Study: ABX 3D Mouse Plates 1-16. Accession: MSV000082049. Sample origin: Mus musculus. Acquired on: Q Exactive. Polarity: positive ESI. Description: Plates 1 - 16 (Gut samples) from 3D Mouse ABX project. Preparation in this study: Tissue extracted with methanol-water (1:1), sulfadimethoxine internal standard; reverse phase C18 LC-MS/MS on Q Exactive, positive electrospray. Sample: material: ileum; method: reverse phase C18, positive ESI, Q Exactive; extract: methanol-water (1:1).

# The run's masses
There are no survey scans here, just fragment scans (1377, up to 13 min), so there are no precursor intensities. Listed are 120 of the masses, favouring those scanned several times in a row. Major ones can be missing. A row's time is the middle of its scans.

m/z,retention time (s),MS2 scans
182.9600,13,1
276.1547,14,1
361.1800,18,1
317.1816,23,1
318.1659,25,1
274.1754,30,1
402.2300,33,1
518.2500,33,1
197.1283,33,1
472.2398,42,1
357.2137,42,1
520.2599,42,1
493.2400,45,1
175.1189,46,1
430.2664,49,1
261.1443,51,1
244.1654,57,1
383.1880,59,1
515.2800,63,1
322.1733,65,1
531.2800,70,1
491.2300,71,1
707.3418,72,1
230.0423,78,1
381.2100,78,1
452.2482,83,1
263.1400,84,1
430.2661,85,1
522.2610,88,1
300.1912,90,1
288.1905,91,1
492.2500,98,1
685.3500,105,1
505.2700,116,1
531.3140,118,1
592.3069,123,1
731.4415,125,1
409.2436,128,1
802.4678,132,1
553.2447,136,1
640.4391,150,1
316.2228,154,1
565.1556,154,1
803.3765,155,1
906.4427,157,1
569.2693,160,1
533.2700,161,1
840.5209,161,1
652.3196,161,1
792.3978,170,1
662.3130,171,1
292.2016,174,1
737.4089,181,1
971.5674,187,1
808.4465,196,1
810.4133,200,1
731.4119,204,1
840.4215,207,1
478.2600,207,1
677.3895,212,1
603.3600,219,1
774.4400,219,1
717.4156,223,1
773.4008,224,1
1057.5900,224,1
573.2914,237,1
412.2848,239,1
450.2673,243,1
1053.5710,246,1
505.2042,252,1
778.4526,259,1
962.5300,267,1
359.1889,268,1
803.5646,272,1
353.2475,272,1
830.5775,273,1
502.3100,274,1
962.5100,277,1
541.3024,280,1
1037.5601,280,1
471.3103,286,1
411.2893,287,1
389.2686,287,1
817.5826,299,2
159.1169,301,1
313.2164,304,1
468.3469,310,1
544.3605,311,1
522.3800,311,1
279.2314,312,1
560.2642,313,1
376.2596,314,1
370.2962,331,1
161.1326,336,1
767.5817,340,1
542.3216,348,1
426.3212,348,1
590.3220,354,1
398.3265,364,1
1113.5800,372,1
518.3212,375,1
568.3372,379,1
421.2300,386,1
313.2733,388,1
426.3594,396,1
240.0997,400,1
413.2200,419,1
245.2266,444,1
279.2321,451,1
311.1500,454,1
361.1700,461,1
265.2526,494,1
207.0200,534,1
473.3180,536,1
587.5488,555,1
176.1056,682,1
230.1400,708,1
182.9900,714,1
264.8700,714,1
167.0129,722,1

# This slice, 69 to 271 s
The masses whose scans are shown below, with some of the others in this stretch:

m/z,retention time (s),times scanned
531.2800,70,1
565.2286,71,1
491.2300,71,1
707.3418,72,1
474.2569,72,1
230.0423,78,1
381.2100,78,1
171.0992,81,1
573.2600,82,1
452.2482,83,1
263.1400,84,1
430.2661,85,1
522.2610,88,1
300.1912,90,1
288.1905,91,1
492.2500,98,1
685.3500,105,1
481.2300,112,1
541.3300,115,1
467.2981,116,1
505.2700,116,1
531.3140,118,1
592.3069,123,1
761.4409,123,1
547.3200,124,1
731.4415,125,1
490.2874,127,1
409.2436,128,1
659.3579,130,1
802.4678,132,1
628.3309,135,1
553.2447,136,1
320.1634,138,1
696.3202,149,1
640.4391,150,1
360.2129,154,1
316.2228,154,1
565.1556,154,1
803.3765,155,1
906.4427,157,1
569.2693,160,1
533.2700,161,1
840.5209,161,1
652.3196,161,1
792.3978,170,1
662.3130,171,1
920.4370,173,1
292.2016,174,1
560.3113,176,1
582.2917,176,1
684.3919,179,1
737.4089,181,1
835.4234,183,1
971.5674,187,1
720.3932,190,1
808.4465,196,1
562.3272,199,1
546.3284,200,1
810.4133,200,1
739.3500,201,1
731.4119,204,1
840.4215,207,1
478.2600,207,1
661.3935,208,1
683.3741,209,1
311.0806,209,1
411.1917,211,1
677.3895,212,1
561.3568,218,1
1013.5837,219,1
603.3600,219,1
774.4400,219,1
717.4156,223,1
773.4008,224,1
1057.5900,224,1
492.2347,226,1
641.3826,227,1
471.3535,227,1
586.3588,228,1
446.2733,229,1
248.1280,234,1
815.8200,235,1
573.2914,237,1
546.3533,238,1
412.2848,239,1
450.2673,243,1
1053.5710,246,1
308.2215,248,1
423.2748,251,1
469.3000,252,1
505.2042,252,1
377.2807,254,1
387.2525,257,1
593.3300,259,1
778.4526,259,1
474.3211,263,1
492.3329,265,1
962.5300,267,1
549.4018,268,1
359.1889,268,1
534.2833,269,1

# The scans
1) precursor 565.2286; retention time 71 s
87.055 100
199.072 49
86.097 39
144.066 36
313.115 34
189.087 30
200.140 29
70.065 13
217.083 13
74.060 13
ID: Ion C21H37N6O10S+, likely [M+H]+ of C21H36N6O10S; structure open. (p = 0.96).
Peak assignments:
- 70.065 C4H8N+
- 74.060 C3H8NO+
- 86.097 C5H12N+
- 87.055 C3H7N2O+
- 144.066 C6H10NO3+
- 189.087 C7H13N2O4+
- 200.140 C9H18N3O2+
- 313.115 C12H17N4O6+

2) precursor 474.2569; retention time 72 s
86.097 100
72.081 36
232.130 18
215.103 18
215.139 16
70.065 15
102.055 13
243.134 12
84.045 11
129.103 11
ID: Ion C20H36N5O8+, likely [M+H]+ of C20H35N5O8; structure open. (p = 0.93).
Candidates for C20H35N5O8 [M+H]+, with the chance of each:
- CC(C)CC(N)C(=O)NC(CCC(=O)O)C(=O)NC(CC(N)=O)C(=O)NC(C(=O)O)C(C)C (in silico) (12%)
- not listed (88%)
Peak assignments:
- 70.065 C4H8N+
- 72.081 C4H10N+
- 84.045 C4H6NO+
- 86.097 C5H12N+
- 102.055 C4H8NO2+
- 129.103 C6H13N2O+
- 215.103 C9H15N2O4+
- 215.139 C10H19N2O3+
- 232.130 C9H18N3O4+
- 243.134 C11H19N2O4+

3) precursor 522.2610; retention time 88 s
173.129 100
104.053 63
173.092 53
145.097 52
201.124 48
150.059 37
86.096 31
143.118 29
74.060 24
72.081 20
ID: Ion C21H40N5O8S+, likely [M+H]+ of C21H39N5O8S; structure open. (p = 0.97). Likely class: Carboxylic acids and derivatives.
Peak assignments:
- 72.081 C4H10N+
- 74.060 C3H8NO+
- 86.096 C5H12N+
- 104.053 C4H10NS+
- 143.118 C7H15N2O+
- 145.097 C6H13N2O2+
- 150.059 C5H12NO2S+
- 173.092 C7H13N2O3+
- 173.129 C8H17N2O2+
- 201.124 C9H17N2O3+

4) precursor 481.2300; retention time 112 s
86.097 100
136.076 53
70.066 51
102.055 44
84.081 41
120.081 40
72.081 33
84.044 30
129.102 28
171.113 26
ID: Ion C22H33N4O8+, likely [M+H]+ of C22H32N4O8; structure open. (p = 0.91). Likely class: Polypeptides.
Candidates for C22H32N4O8 [M+H]+, with the chance of each:
- CC(C)CC(N)C(=O)NCC(=O)NC(CCC(=O)O)C(=O)NC(Cc1ccc(O)cc1)C(=O)O (in silico) (12%)
- CCC(C)C(N)C(=O)NCC(=O)NC(CCC(=O)O)C(=O)NC(Cc1ccc(O)cc1)C(=O)O (in silico) (4%)
- not listed (84%)
Peak assignments:
- 70.066 C4H8N+
- 72.081 C4H10N+
- 84.044 C4H6NO+
- 84.081 C5H10N+
- 86.097 C5H12N+
- 102.055 C4H8NO2+
- 120.081 C8H10N+
- 129.102 C6H13N2O+
- 136.076 C8H10NO+
- 171.113 C8H15N2O2+

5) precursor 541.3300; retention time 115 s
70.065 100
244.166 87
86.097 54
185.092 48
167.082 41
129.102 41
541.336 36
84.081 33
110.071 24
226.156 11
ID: Small ions: 167.082 C8H11N2O2+, 129.102 C6H13N2O+, 110.071 C5H8N3+, 86.097 C5H12N+, 84.081 C5H10N+, 70.065 C4H8N+. Often a marker: 110.071 (histidine immonium), 86.097 (leucine or isoleucine immonium), 84.081 (lysine or pipecolate immonium); isomers are possible.

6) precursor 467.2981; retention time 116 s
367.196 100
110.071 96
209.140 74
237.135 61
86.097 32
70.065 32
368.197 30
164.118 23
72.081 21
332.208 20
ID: Ion C22H39N6O5+, likely [M+H]+ of C22H38N6O5; structure open. (p = 0.93).
Peak assignments:
- 70.065 C4H8N+
- 72.081 C4H10N+
- 86.097 C5H12N+
- 110.071 C5H8N3+
- 164.118 C9H14N3+
- 209.140 C10H17N4O+
- 237.135 C11H17N4O2+
- 332.208 C17H26N5O2+ (C5H13NO3 lost)

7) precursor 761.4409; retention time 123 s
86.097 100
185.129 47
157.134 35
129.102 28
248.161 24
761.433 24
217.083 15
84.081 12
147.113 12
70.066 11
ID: Small ions: 157.134 C8H17N2O+, 147.113 C6H15N2O2+, 129.102 C6H13N2O+, 86.097 C5H12N+, 84.081 C5H10N+, 70.066 C4H8N+. Often a marker: 86.097 (leucine or isoleucine immonium); isomers are possible.

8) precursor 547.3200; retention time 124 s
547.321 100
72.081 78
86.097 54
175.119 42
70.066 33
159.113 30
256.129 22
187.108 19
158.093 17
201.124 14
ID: Tentative composition C22H43N8O8+. This ion alone may not settle the call. (p = 0.74).
Peak assignments:
- 70.066 C4H8N+
- 72.081 C4H10N+
- 86.097 C5H12N+
- 158.093 C6H12N3O2+
- 159.113 C7H15N2O2+
- 175.119 C6H15N4O2+
- 187.108 C8H15N2O3+
- 201.124 C9H17N2O3+
- 256.129 C11H18N3O4+
- 547.321 C22H43N8O8+ (precursor)

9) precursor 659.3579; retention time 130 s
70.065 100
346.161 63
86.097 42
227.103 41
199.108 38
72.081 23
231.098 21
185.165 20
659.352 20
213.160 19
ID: Small ions: 86.097 C5H12N+, 72.081 C4H10N+, 70.065 C4H8N+. Often a marker: 86.097 (leucine or isoleucine immonium), 70.065 (proline immonium); isomers are possible.

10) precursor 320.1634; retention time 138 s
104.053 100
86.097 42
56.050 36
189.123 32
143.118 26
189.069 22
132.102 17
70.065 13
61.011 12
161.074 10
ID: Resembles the [M+H]+ spectrum of met-val (CSCCC(N)C(=O)NC(C(=O)O)C(C)C, m/z 249.1267); the precursor differs by +C3H5NO. Formula C13H25N3O4S, [M+H]+. Treat the relationship as a lead only.
Peak assignments:
- 56.050 C3H6N+
- 61.011 C2H5S+
- 70.065 C4H8N+
- 86.097 C5H12N+
- 104.053 C4H10NS+
- 143.118 C7H15N2O+ (C6H11NO3S lost)
- 189.123 C8H17N2O3+ (C5H9NOS lost)

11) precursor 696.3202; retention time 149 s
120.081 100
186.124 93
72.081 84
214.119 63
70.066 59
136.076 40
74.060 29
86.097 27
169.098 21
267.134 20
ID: Ion C30H46N7O12+, likely [M+H]+ of C30H45N7O12; structure open. (p = 0.93). Likely class: Carboxylic acids and derivatives.
Candidates for C30H45N7O12 [M+H]+, with the chance of each:
- CC(C)C(NC(=O)C(N)CC(N)=O)C(=O)NC(C(=O)NC(CC(=O)O)C(=O)NC(Cc1ccccc1)C(=O)NC(C(=O)O)C(C)O)C(C)O (in silico) (19%)
- not listed (81%)
Peak assignments:
- 70.066 C4H8N+
- 72.081 C4H10N+
- 74.060 C3H8NO+
- 86.097 C5H12N+
- 120.081 C8H10N+
- 136.076 C8H10NO+
- 169.098 C8H13N2O2+
- 186.124 C8H16N3O2+
- 214.119 C9H16N3O3+
- 267.134 C13H19N2O4+

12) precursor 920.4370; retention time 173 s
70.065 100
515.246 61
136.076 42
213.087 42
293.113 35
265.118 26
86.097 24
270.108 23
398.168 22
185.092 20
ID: Ion C41H62N9O15+, likely [M+H]+ of C41H61N9O15; structure open. (p = 0.90). Likely class: Polypeptides.
Peak assignments:
- 70.065 C4H8N+
- 86.097 C5H12N+
- 136.076 C8H10NO+
- 185.092 C8H13N2O3+
- 213.087 C9H13N2O4+
- 265.118 C13H17N2O4+
- 270.108 C11H16N3O5+
- 293.113 C14H17N2O5+

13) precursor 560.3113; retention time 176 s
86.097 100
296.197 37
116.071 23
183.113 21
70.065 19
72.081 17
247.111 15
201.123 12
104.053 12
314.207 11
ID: Ion C25H46N5O7S+, likely [M+H]+ of C25H45N5O7S; structure open. (p = 0.99).
Peak assignments:
- 70.065 C4H8N+
- 72.081 C4H10N+
- 86.097 C5H12N+
- 104.053 C4H10NS+
- 116.071 C5H10NO2+
- 183.113 C9H15N2O2+
- 201.123 C9H17N2O3+
- 296.197 C15H26N3O3+
- 314.207 C15H28N3O4+

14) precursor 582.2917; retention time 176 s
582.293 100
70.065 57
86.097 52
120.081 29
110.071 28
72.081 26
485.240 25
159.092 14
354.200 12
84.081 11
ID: Appears at about the same time as scan 13, and together they fit one molecule, C25H45N5O7S, as [M+H]+ there and [M+Na]+ here. So this ion is probably C25H45N5NaO7S+.
Peak assignments:
- 70.065 C4H8N+
- 72.081 C4H10N+
- 84.081 C5H10N+
- 86.097 C5H12N+
- 110.071 C5H8N3+
- 120.081 C8H10N+
- 159.092 C10H11N2+
- 485.240 C20H38N4NaO6S+ (C5H7NO lost)
- 582.293 C25H45N5NaO7S+ (precursor)

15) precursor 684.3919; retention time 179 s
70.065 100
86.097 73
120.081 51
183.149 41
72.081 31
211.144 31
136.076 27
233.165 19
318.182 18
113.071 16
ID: Ion C31H54N7O10+, likely [M+H]+ of C31H53N7O10; structure open. (p = 0.96).
Peak assignments:
- 70.065 C4H8N+
- 72.081 C4H10N+
- 86.097 C5H12N+
- 113.071 C5H9N2O+
- 120.081 C8H10N+
- 136.076 C8H10NO+
- 183.149 C10H19N2O+
- 211.144 C11H19N2O2+
- 233.165 C14H21N2O+
- 318.182 C17H24N3O3+

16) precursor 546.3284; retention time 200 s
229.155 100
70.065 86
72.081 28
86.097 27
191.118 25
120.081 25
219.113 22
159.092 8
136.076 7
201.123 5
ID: Ion C28H44N5O6+, likely [M+H]+ of C28H43N5O6; structure open. (p = 0.98). Likely class: Polypeptides.
Peak assignments:
- 70.065 C4H8N+
- 72.081 C4H10N+
- 86.097 C5H12N+
- 120.081 C8H10N+
- 136.076 C8H10NO+
- 159.092 C10H11N2+
- 191.118 C11H15N2O+
- 201.123 C9H17N2O3+
- 219.113 C12H15N2O2+
- 229.155 C11H21N2O3+

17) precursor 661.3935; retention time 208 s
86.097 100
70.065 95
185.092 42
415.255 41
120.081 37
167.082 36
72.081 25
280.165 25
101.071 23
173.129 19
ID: Ion C33H53N6O8+, likely [M+H]+ of C33H52N6O8; structure open. (p = 0.91). Likely class: Polypeptides.
Candidates for C33H52N6O8 [M+H]+, with the chance of each:
- CCC(C)C(NC(=O)C(CO)NC(=O)C1CCCN1C(=O)C(Cc1ccccc1)NC(=O)C(N)C(C)C)C(=O)NC(C(=O)O)C(C)C (in silico) (16%)
- CC(C)CC(NC(=O)C(CO)NC(=O)C1CCCN1C(=O)C(Cc1ccccc1)NC(=O)C(N)C(C)C)C(=O)NC(C(=O)O)C(C)C (in silico) (3%)
- not listed (81%)
Peak assignments:
- 70.065 C4H8N+
- 72.081 C4H10N+
- 86.097 C5H12N+
- 101.071 C4H9N2O+
- 120.081 C8H10N+
- 167.082 C8H11N2O2+
- 173.129 C8H17N2O2+
- 185.092 C8H13N2O3+
- 280.165 C14H22N3O3+
- 415.255 C19H35N4O6+

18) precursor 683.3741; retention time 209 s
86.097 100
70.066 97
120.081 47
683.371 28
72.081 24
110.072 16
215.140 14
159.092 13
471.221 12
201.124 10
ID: Appears at about the same time as scan 17, and together they fit one molecule, C33H52N6O8, as [M+H]+ there and [M+Na]+ here. That would make the ion C33H52N6NaO8+.
Peak assignments:
- 70.066 C4H8N+
- 72.081 C4H10N+
- 86.097 C5H12N+
- 110.072 C5H8N3+
- 120.081 C8H10N+
- 159.092 C10H11N2+
- 215.140 C13H20NaO+
- 683.371 C33H52N6NaO8+ (precursor)

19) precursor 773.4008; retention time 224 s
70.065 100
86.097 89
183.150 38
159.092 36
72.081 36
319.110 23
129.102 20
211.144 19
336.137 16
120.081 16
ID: Small ions: 159.092 C10H11N2+, 129.102 C6H13N2O+, 120.081 C8H10N+, 86.097 C5H12N+, 72.081 C4H10N+, 70.065 C4H8N+. Often a marker: 159.092 (tryptophan immonium), 120.081 (phenylalanine immonium), 86.097 (leucine or isoleucine immonium); isomers are possible.

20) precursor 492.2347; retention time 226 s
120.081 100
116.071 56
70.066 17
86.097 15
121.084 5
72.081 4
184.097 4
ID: Ion formula C24H34N3O8+; adduct and structure open. (p = 0.99). Likely class: Carboxylic acids and derivatives.
Peak assignments:
- 70.066 C4H8N+
- 72.081 C4H10N+
- 86.097 C5H12N+
- 116.071 C5H10NO2+
- 120.081 C8H10N+
- 184.097 C9H14NO3+

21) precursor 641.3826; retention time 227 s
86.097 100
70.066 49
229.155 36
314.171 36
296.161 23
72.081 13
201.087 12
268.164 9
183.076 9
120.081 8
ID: Tentative composition C30H53N6O9+. (p = 0.81).
Peak assignments:
- 70.066 C4H8N+
- 72.081 C4H10N+
- 86.097 C5H12N+
- 120.081 C8H10N+
- 183.076 C8H11N2O3+
- 201.087 C8H13N2O4+
- 229.155 C11H21N2O3+
- 296.161 C14H22N3O4+
- 314.171 C14H24N3O5+

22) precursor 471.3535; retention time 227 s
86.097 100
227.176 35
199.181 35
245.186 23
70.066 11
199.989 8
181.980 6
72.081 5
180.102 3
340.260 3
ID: Ion formula C24H47N4O5+; adduct and structure open. (p = 1.00).
Peak assignments:
- 70.066 C4H8N+
- 72.081 C4H10N+
- 86.097 C5H12N+
- 199.181 C11H23N2O+
- 227.176 C12H23N2O2+
- 245.186 C12H25N2O3+

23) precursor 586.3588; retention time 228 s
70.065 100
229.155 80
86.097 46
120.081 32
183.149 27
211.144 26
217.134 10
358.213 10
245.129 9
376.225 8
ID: Ion C31H48N5O6+, likely [M+H]+ of C31H47N5O6; structure open. (p = 0.98). Likely class: Polypeptides.
Peak assignments:
- 70.065 C4H8N+
- 86.097 C5H12N+
- 120.081 C8H10N+
- 183.149 C10H19N2O+
- 211.144 C11H19N2O2+
- 217.134 C13H17N2O+
- 229.155 C11H21N2O3+
- 245.129 C14H17N2O2+
- 358.213 C20H28N3O3+

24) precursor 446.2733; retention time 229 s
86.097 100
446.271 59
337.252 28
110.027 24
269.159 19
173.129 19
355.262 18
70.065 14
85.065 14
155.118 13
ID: Small ions: 155.118 C8H15N2O+, 86.097 C5H12N+, 85.065 C5H9O+, 70.065 C4H8N+.

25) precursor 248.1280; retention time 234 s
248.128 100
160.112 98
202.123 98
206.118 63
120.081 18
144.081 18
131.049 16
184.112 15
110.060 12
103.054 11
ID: Ion C14H18NO3+, likely [M+H]+ of C14H17NO3; structure open. (p = 0.99). Likely class: Carboxylic acids and derivatives.
Candidates for C14H17NO3 [M+H]+, with the chance of each:
- 2-(4-oxopent-2-en-2-ylamino)-3-phenylpropanoic acid, CC(=O)C=C(C)NC(Cc1ccccc1)C(=O)O (44%)
- not listed (56%)
Peak assignments:
- 103.054 C8H7+ (C6H11NO3 lost)
- 110.060 C6H8NO+ (C8H10O2 lost)
- 120.081 C8H10N+ (C6H8O3 lost)
- 131.049 C9H7O+ (C5H11NO2 lost)
- 144.081 C10H10N+ (C4H8O3 lost)
- 160.112 C11H14N+ (C3H4O3 lost)
- 184.112 C13H14N+ (CH2O2 + H2O lost)
- 202.123 C13H16NO+ (CH2O2 lost)
- 206.118 C12H16NO2+ (C2H2O lost)
- 248.128 C14H18NO3+ (precursor)

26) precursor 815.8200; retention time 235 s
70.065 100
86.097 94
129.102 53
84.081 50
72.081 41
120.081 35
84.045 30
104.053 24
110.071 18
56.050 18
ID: Small ions: 129.102 C6H13N2O+, 120.081 C8H10N+, 110.071 C5H8N3+, 86.097 C5H12N+, 84.081 C5H10N+, 84.045 C4H6NO+, 72.081 C4H10N+, 70.065 C4H8N+, 56.050 C3H6N+. Often a marker: 120.081 (phenylalanine immonium), 110.071 (histidine immonium), 86.097 (leucine or isoleucine immonium); isomers are possible.

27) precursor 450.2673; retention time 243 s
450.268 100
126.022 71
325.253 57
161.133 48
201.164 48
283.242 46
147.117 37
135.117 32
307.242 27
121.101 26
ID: [M+H-2H2O]+ of C25H43NO6S; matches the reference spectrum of CC(CC(=O)NCCS(=O)(=O)O)C1CCC2C3C(O)CC4CC(O)CCC4(C)C3CCC12C.
Peak assignments:
- 121.101 C9H13+
- 126.022 C2H8NO3S+
- 135.117 C10H15+
- 147.117 C11H15+
- 161.133 C12H17+
- 201.164 C15H21+
- 283.242 C21H31+ (C4H9NO4S lost)
- 307.242 C23H31+
- 325.253 C23H33O+ (C2H7NO3S lost)
- 450.268 C25H40NO4S+ (precursor)

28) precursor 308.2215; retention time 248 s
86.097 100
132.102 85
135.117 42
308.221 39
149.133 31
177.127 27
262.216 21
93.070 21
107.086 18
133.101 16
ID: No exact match. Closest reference: FA 10:2 amide of leucine ([M+H]+ 282.2064), shifted by +26.0157 (+C2H2). So [M+H]+ of C18H29NO3. Likely change: C2H2 more (two carbons and a double bond). The link is tentative.
Peak assignments:
- 86.097 C5H12N+
- 93.070 C7H9+
- 107.086 C8H11+
- 132.102 C6H14NO2+ (C12H16O lost)
- 133.101 C10H13+ (C8H17NO3 lost)
- 135.117 C10H15+ (C8H15NO3 lost)
- 149.133 C11H17+ (C7H13NO3 lost)
- 177.127 C12H17O+ (C6H13NO2 lost)
- 262.216 C17H28NO+ (CH2O2 lost)
- 308.221 C18H30NO3+ (precursor)

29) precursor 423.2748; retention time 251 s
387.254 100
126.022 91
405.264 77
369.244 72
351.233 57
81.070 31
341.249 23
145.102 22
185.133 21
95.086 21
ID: Ion C24H39O6+, likely [M+H]+ of C24H38O6; structure open. (p = 0.84).
Candidates for C24H38O6 [M+H]+, with the chance of each:
- CC(CCC(=O)O)C1CCC2C3C(O)CC4CC(O)CCC4(C)C3C(=O)C(O)C12C (16%)
- CC(CCC(=O)O)C1CCC2C3C(=O)C(O)C4CC(O)CCC4(C)C3CC(O)C12C (13%)
- not listed (71%)
Peak assignments:
- 81.070 C6H9+
- 95.086 C7H11+
- 145.102 C11H13+
- 185.133 C14H17+
- 341.249 C23H33O2+
- 351.233 C24H31O2+
- 369.244 C24H33O3+ (3 H2O lost)
- 387.254 C24H35O4+ (2 H2O lost)
- 405.264 C24H37O5+ (H2O lost)

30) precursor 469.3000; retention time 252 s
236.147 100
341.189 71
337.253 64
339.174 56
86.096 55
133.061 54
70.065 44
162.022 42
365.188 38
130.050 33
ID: Small ions: 130.050 C5H8NO3+, 86.096 C5H12N+, 70.065 C4H8N+. Often a marker: 86.096 (leucine or isoleucine immonium), 70.065 (proline immonium); isomers are possible.

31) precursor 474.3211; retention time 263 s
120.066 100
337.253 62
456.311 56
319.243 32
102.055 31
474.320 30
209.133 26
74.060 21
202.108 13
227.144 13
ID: Ion formula C28H44NO5+; adduct and structure open. (p = 1.00).
Peak assignments:
- 74.060 C3H8NO+
- 102.055 C4H8NO2+
- 120.066 C4H10NO3+
- 202.108 C9H16NO4+
- 209.133 C16H17+
- 337.253 C24H33O+ (C4H11NO4 lost)
- 456.311 C28H42NO4+ (H2O lost)
- 474.320 C28H44NO5+ (precursor)

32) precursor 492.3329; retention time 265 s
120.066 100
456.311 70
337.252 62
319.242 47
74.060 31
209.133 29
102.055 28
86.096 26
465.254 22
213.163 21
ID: Ion formula C28H46NO6+; adduct and structure open. (p = 1.00).
Peak assignments:
- 74.060 C3H8NO+
- 86.096 C5H12N+
- 102.055 C4H8NO2+
- 120.066 C4H10NO3+
- 209.133 C16H17+
- 213.163 C16H21+
- 456.311 C28H42NO4+ (2 H2O lost)

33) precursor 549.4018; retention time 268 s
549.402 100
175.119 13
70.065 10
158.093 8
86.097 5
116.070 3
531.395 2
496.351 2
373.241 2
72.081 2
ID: Ion C30H53N4O5+, likely [M+H]+ of C30H52N4O5; structure open. (p = 0.94). Likely class: Steroids and steroid derivatives.
Peak assignments:
- 70.065 C4H8N+
- 72.081 C4H10N+
- 86.097 C5H12N+
- 116.070 C5H10NO2+
- 158.093 C6H12N3O2+
- 175.119 C6H15N4O2+
- 549.402 C30H53N4O5+ (precursor)

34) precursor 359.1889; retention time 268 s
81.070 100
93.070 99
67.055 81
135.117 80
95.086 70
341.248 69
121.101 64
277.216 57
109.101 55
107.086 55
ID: Small ions: 135.117 C10H15+, 121.101 C9H13+, 109.101 C8H13+, 107.086 C8H11+, 95.086 C7H11+, 93.070 C7H9+, 81.070 C6H9+, 67.055 C5H7+. Formula candidates: C18H31O5S+, score 0.31.

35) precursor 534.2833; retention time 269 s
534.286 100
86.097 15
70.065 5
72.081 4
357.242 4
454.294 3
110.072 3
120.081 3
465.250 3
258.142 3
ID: Small ions: 120.081 C8H10N+, 86.097 C5H12N+, 72.081 C4H10N+, 70.065 C4H8N+. Often a marker: 120.081 (phenylalanine immonium), 86.097 (leucine or isoleucine immonium), 70.065 (proline immonium); isomers are possible.

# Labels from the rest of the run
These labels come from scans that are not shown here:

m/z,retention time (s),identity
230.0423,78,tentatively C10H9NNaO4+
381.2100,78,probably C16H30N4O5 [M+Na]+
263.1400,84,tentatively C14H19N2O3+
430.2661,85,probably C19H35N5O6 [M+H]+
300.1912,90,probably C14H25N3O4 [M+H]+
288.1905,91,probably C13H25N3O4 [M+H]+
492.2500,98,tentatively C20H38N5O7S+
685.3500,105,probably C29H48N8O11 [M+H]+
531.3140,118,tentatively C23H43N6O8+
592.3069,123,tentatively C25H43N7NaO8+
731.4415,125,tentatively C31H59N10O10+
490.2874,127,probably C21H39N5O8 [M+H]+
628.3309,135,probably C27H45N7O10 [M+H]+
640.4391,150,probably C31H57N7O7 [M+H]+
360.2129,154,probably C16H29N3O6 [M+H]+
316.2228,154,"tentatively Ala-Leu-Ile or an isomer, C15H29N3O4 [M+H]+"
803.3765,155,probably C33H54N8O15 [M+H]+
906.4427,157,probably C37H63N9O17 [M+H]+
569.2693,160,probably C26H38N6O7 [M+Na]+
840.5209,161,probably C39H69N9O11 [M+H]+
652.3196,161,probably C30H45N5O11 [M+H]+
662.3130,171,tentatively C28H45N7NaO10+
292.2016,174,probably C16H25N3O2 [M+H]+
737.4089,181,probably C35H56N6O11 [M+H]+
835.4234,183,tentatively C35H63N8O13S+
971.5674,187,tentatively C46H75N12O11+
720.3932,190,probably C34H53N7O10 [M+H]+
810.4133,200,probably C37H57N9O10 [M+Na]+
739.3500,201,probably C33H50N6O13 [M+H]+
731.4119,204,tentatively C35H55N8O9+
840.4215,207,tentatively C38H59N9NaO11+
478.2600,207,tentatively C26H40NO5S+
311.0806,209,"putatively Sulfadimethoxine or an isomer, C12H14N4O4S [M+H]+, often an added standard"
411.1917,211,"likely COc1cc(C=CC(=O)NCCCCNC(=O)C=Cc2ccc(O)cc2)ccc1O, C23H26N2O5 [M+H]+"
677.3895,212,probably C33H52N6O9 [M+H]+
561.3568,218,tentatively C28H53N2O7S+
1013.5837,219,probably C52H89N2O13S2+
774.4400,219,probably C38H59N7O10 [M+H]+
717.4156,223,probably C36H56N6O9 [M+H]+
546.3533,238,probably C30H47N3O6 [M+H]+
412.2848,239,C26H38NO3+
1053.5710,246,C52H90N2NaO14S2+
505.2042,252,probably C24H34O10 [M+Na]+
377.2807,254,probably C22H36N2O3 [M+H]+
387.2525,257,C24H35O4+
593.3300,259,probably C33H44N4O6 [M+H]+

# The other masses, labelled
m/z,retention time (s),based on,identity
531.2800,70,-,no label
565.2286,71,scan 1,probably C21H36N6O10S [M+H]+
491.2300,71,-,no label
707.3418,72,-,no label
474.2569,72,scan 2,probably C20H35N5O8 [M+H]+
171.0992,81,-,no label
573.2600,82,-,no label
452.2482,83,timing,probably [M+Na]+ of the molecule that gives 430.2661 (C19H35N5O6)
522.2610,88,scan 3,probably C21H39N5O8S [M+H]+
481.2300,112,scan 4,probably C22H32N4O8 [M+H]+
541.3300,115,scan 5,no label
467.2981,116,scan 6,probably C22H38N6O5 [M+H]+
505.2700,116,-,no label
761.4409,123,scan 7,no label
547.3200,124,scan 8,tentatively C22H43N8O8+
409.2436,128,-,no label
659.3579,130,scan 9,no label
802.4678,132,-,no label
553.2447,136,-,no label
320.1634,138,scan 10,probably C13H25N3O4S [M+H]+
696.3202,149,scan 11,probably C30H45N7O12 [M+H]+
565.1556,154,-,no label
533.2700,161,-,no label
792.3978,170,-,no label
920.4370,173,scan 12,probably C41H61N9O15 [M+H]+
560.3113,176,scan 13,probably C25H45N5O7S [M+H]+
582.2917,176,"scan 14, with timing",probably [M+Na]+ of the molecule that gives 560.3113 (C25H45N5O7S)
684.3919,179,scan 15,probably C31H53N7O10 [M+H]+
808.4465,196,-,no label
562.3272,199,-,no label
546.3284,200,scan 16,probably C28H43N5O6 [M+H]+
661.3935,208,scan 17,probably C33H52N6O8 [M+H]+
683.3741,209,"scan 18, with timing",probably [M+Na]+ of the molecule that gives 661.3935 (C33H52N6O8)
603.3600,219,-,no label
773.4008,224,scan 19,no label
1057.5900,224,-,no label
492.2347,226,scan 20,C24H34N3O8+
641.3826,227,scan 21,tentatively C30H53N6O9+
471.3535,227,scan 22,C24H47N4O5+
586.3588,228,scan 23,probably C31H47N5O6 [M+H]+
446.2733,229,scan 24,no label
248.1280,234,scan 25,probably C14H17NO3 [M+H]+
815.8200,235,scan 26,no label
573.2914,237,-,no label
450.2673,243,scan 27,"putatively CC(CC(=O)NCCS(=O)(=O)O)C1CCC2C3C(O)CC4CC(O)CCC4(C)C3CCC12C, C25H43NO6S [M+H-2H2O]+"
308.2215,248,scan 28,probably C18H29NO3 [M+H]+
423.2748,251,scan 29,probably C24H38O6 [M+H]+
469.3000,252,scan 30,no label
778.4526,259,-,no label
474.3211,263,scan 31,C28H44NO5+
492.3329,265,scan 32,C28H46NO6+
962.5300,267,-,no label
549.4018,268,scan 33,probably C30H52N4O5 [M+H]+
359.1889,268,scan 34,no label
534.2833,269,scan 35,no label

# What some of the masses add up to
- At 85 s, 2 masses probably come from one molecule, C19H35N5O6: 430.2661 [M+H]+ and 452.2482 [M+Na]+.
- At 176 s, 2 masses probably come from one molecule, C25H45N5O7S: 560.3113 [M+H]+ and 582.2917 [M+Na]+.
- At 208 s, 2 masses probably come from one molecule, C33H52N6O8: 661.3935 [M+H]+ and 683.3741 [M+Na]+.